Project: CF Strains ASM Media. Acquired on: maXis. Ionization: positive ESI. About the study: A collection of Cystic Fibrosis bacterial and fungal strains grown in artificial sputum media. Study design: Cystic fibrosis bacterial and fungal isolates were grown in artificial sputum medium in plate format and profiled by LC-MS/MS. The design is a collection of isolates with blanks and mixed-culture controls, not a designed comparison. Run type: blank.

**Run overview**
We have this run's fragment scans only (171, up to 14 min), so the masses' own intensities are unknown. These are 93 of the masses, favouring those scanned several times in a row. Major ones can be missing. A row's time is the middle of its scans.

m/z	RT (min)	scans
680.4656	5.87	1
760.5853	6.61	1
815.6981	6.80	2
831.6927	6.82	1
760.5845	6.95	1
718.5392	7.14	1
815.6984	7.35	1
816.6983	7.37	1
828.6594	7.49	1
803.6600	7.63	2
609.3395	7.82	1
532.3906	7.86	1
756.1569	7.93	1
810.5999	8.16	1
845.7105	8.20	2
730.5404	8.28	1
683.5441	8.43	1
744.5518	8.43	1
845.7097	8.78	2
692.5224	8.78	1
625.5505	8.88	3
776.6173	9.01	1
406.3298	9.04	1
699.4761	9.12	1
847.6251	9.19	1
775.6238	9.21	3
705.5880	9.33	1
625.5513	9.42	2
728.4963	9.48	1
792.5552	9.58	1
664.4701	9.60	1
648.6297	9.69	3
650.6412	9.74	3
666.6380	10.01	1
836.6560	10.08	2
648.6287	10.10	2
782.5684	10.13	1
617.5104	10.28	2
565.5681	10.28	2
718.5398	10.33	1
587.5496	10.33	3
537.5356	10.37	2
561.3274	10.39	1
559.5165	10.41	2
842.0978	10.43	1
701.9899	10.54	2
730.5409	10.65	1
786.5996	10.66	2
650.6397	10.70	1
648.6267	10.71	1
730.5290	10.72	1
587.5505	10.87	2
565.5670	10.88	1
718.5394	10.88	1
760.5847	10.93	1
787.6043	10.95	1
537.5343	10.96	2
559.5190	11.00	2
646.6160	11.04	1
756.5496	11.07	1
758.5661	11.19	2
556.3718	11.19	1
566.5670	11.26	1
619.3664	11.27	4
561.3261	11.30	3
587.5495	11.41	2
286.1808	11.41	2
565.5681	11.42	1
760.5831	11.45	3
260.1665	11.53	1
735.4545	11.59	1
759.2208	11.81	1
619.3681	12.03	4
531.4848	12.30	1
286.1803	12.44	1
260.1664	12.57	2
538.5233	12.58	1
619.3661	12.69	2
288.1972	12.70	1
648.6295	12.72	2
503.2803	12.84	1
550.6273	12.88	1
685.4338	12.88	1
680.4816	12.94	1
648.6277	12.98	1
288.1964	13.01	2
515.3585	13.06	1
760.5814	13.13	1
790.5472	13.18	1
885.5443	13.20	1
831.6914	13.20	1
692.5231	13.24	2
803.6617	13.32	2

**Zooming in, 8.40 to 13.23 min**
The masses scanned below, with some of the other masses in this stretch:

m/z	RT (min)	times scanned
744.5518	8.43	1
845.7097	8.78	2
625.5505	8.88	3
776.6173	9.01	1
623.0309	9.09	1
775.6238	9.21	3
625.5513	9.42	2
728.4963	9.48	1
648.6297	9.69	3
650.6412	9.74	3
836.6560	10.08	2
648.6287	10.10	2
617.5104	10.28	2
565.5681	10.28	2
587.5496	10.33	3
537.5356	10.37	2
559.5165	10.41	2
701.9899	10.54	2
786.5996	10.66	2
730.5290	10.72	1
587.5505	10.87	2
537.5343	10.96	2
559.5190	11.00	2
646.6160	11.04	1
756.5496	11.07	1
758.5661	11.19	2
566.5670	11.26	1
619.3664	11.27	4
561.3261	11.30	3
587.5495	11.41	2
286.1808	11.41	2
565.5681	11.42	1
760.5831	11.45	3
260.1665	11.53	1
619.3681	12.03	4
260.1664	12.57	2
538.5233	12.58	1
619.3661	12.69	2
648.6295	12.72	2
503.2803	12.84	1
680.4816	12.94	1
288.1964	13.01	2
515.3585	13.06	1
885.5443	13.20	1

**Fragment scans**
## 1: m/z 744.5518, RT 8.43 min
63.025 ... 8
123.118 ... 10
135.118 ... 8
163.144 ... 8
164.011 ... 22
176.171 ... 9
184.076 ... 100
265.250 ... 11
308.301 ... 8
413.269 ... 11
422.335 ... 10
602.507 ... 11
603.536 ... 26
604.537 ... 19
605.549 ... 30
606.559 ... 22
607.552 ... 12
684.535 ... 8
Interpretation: Best ion formula, uncertain: C41H79NO8P+. Estimated probability 0.74. Class: Glycerophospholipids.
Assigned peaks:
  123.118 C9H15+
  135.118 C10H15+
  164.011 C4H7NO4P+
  184.076 C12H10NO+
  413.269 C19H42O7P+
  603.536 C39H71O4+
  605.549 C39H73O4+
  684.535 C39H75NO6P+

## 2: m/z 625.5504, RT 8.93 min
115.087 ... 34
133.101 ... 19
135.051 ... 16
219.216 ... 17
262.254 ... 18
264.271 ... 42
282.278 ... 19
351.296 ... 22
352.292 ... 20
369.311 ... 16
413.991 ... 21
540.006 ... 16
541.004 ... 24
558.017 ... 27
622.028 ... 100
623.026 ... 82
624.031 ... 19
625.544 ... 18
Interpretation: Composition C37H73N2O5+; not identified further. A better scan would help confirm this. Much of the strong signal is not assigned to this ion.

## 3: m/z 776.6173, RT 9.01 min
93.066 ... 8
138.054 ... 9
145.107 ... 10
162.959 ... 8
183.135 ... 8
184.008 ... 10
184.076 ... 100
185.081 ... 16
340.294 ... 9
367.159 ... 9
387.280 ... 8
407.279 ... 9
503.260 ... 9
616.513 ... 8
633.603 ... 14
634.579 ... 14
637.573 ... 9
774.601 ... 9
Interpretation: Probably PC 35:0, C43H86NO8P, as [M+H]+. Estimated probability 0.74.
Assigned peaks:
  138.054 C7H8NO2+
  184.076 C12H10NO+
  407.279 C24H39O5+
  634.579 C40H76NO4+

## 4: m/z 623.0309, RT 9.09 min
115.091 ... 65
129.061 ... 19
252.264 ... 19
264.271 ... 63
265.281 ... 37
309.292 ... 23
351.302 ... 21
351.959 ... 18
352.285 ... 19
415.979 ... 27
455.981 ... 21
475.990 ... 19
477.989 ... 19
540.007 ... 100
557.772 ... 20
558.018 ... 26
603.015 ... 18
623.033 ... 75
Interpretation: Unknown.

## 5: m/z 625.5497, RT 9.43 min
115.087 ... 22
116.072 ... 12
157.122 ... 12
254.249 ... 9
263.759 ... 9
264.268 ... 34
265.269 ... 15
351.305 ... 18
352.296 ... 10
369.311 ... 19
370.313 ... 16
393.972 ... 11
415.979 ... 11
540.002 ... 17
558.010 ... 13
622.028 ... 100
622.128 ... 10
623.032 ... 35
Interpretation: Small ions: 115.087 C5H11N2O+.

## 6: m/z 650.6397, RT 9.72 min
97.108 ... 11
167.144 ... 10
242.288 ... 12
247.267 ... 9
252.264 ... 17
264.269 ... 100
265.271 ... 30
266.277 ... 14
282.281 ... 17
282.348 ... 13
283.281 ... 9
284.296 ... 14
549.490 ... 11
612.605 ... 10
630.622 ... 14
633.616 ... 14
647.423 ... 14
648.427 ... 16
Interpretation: Composition C42H84NO3+; not identified further. A better scan would help confirm this.

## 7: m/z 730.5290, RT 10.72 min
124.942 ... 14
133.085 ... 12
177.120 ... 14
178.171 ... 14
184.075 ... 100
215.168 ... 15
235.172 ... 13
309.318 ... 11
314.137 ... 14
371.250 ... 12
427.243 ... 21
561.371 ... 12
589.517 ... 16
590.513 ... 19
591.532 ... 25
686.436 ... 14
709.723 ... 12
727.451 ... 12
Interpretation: Tentative formulas, best first: C40H76NO8S+, score 0.08.

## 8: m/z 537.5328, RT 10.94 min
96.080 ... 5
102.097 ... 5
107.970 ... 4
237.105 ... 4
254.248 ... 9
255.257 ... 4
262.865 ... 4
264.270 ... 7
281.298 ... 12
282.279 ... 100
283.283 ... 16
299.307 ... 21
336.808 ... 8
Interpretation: Tentatively N-[2-(hexadecanoylamino)ethyl]hexadecanamide, CCCCCCCCCCCCCCCC(=O)NCCNC(=O)CCCCCCCCCCCCCCC or a related isomer (C34H68N2O2, [M+H]+). Estimated probability 0.61. Class: Fatty Acyls.
Assigned peaks:
  96.080 C6H10N+
  254.248 C16H32NO+
  264.270 C18H34N+
  282.279 C18H36NO+
  299.307 C18H39N2O+

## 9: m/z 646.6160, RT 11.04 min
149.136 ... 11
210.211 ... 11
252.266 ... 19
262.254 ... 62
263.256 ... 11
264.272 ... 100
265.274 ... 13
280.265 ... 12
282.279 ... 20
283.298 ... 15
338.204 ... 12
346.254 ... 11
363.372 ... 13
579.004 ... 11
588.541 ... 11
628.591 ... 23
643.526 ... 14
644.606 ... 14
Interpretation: Best ion formula, uncertain: C42H80NO3+.

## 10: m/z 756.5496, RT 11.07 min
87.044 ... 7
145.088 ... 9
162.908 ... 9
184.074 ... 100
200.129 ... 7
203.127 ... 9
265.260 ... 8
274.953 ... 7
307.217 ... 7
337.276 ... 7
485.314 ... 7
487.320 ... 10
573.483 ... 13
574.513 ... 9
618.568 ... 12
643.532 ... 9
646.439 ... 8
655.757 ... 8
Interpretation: Tentatively the lipid PC 34:3 (C42H78NO8P, [M+H]+). Estimated probability 0.57.
Assigned peaks:
  87.044 C4H7O2+
  200.129 C10H18NO3+
  203.127 C10H19O4+
  487.320 C26H48O6P+
  643.532 C41H71O5+
  646.439 C34H65NO8P+

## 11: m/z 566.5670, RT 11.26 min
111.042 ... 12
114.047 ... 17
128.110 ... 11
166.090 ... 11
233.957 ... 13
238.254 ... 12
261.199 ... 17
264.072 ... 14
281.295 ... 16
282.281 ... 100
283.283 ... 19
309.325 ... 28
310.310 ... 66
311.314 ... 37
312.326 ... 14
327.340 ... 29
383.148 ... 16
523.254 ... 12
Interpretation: Best ion formula, uncertain: C36H73N2O2+. What was isolated is the M+1 isotope of that ion.

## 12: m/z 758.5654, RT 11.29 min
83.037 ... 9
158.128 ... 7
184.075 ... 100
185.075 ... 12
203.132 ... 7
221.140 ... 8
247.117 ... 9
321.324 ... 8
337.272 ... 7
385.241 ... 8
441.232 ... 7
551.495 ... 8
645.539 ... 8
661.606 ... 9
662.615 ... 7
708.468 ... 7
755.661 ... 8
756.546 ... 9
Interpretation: Likely formula C42H80NO8P ([M+H]+, ion C42H81NO8P+). Estimated probability 0.81.
Assigned peaks:
  184.075 C12H10NO+
  337.272 C21H37O3+
  645.539 C41H74O3P+

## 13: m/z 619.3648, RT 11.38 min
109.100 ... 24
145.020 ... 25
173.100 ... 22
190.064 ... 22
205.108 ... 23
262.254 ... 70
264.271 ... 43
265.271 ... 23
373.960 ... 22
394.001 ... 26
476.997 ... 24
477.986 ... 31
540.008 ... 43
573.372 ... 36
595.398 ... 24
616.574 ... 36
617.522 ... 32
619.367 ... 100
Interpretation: Unknown.

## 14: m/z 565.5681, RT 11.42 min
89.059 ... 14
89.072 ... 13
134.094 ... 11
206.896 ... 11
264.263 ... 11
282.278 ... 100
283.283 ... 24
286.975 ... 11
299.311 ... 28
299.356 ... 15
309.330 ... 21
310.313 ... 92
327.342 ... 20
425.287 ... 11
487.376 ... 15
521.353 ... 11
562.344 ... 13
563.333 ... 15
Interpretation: Best ion formula, uncertain: C36H73N2O2+. Much of the strong signal is not assigned to this ion.

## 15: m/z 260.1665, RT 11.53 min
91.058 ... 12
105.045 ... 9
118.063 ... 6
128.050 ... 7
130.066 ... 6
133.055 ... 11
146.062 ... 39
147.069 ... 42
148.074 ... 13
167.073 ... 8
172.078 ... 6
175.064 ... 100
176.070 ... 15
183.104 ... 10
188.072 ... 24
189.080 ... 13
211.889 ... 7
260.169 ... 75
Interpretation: Small ions: 130.066 C9H8N+, 128.050 C9H6N+.

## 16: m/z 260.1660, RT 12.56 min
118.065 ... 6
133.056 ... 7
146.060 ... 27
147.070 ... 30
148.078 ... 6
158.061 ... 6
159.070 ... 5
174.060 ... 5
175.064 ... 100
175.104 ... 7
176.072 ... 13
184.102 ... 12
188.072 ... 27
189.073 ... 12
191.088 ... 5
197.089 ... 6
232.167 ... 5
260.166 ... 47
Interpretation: Likely formula C16H21NO2 ([M+H]+, ion C16H22NO2+). A better scan would help confirm this. Estimated probability 0.91.
Assigned peaks:
  118.065 C8H8N+
  146.060 C9H8NO+
  158.061 C10H8NO+
  188.072 C11H10NO2+
  260.166 precursor
Structure candidates for C16H21NO2 [M+H]+, most likely first:
  2-heptyl-3-hydroxy-4(1H)-Quinolone, CCCCCCCc1nc2ccccc2c(O)c1O: 31%
  not listed: 69%

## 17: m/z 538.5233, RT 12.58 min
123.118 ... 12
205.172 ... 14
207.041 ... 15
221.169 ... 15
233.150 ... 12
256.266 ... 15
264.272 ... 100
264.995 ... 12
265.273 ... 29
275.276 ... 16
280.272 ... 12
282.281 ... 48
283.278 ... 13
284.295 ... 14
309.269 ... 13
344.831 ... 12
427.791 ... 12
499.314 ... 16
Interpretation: Best ion formula, uncertain: C34H68NO3+. Much of the strong signal is not assigned to this ion.

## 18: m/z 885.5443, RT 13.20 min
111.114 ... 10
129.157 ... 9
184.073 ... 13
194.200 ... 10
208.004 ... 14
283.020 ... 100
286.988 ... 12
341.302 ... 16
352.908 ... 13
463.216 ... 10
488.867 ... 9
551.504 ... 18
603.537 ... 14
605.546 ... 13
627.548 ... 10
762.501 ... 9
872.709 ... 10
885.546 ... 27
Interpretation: Best ion formula, uncertain: C45H83NaO13P+. Estimated probability 0.57.
Assigned peaks:
  341.302 C21H41O3+
  885.546 precursor

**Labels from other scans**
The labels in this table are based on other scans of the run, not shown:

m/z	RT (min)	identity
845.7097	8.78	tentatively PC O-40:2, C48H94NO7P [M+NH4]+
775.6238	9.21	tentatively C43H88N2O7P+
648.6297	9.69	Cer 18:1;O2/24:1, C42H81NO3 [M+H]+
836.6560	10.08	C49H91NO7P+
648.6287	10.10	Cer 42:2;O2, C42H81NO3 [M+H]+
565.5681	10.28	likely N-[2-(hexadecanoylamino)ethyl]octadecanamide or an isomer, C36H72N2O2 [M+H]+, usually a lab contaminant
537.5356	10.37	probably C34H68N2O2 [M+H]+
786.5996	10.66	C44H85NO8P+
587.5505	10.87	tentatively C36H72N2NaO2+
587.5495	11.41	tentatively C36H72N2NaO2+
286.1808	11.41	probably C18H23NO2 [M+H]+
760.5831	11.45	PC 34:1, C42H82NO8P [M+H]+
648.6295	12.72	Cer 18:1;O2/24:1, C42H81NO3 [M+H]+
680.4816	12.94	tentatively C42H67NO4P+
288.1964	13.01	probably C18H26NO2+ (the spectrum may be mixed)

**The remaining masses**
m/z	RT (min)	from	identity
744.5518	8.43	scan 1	tentatively C41H79NO8P+
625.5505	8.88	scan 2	probably C37H73N2O5+ (the spectrum may be mixed)
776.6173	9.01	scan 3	likely PC 35:0, C43H86NO8P [M+H]+
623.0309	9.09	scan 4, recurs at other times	unknown (perhaps background, or a peak's tail)
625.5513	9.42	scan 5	unknown
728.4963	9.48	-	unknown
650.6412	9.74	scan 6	probably C42H84NO3+
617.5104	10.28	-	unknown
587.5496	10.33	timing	probably [M+Na]+ of the molecule that gives 565.5681 (likely N-[2-(hexadecanoylamino)ethyl]octadecanamide or an isomer), usually a lab contaminant
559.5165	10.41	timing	probably [M+Na]+ of the molecule that gives 537.5356 (C34H68N2O2)
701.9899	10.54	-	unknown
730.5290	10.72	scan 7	unknown
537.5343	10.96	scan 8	tentatively N-[2-(hexadecanoylamino)ethyl]hexadecanamide or an isomer, C34H68N2O2 [M+H]+, usually a lab contaminant
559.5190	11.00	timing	probably [M+Na]+ of the molecule that gives 537.5343 (tentatively N-[2-(hexadecanoylamino)ethyl]hexadecanamide or an isomer), usually a lab contaminant
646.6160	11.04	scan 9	tentatively C42H80NO3+
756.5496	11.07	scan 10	tentatively PC 34:3, C42H78NO8P [M+H]+
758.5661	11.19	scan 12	probably C42H80NO8P [M+H]+
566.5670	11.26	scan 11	perhaps an isotope peak of C36H73N2O2+
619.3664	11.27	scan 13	unknown
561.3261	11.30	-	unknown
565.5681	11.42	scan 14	tentatively C36H73N2O2+ (the spectrum may be mixed)
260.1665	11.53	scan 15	unknown
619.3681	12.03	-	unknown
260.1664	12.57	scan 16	probably C16H21NO2 [M+H]+
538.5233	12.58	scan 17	tentatively C34H68NO3+ (the spectrum may be mixed)
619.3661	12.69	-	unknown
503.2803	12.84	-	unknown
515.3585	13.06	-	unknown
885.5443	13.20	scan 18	tentatively C45H83NaO13P+

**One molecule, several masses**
- At 10.28 min, 2 masses probably come from one molecule, likely N-[2-(hexadecanoylamino)ethyl]octadecanamide or an isomer (C36H72N2O2), usually a lab contaminant: 565.5681 [M+H]+ and 587.5496 [M+Na]+.
- At 10.37 min, 2 masses probably come from one molecule, C34H68N2O2: 537.5356 [M+H]+ and 559.5165 [M+Na]+.
- At 10.96 min, 2 masses probably come from one molecule, tentatively N-[2-(hexadecanoylamino)ethyl]hexadecanamide or an isomer (C34H68N2O2), usually a lab contaminant: 537.5343 [M+H]+ and 559.5190 [M+Na]+.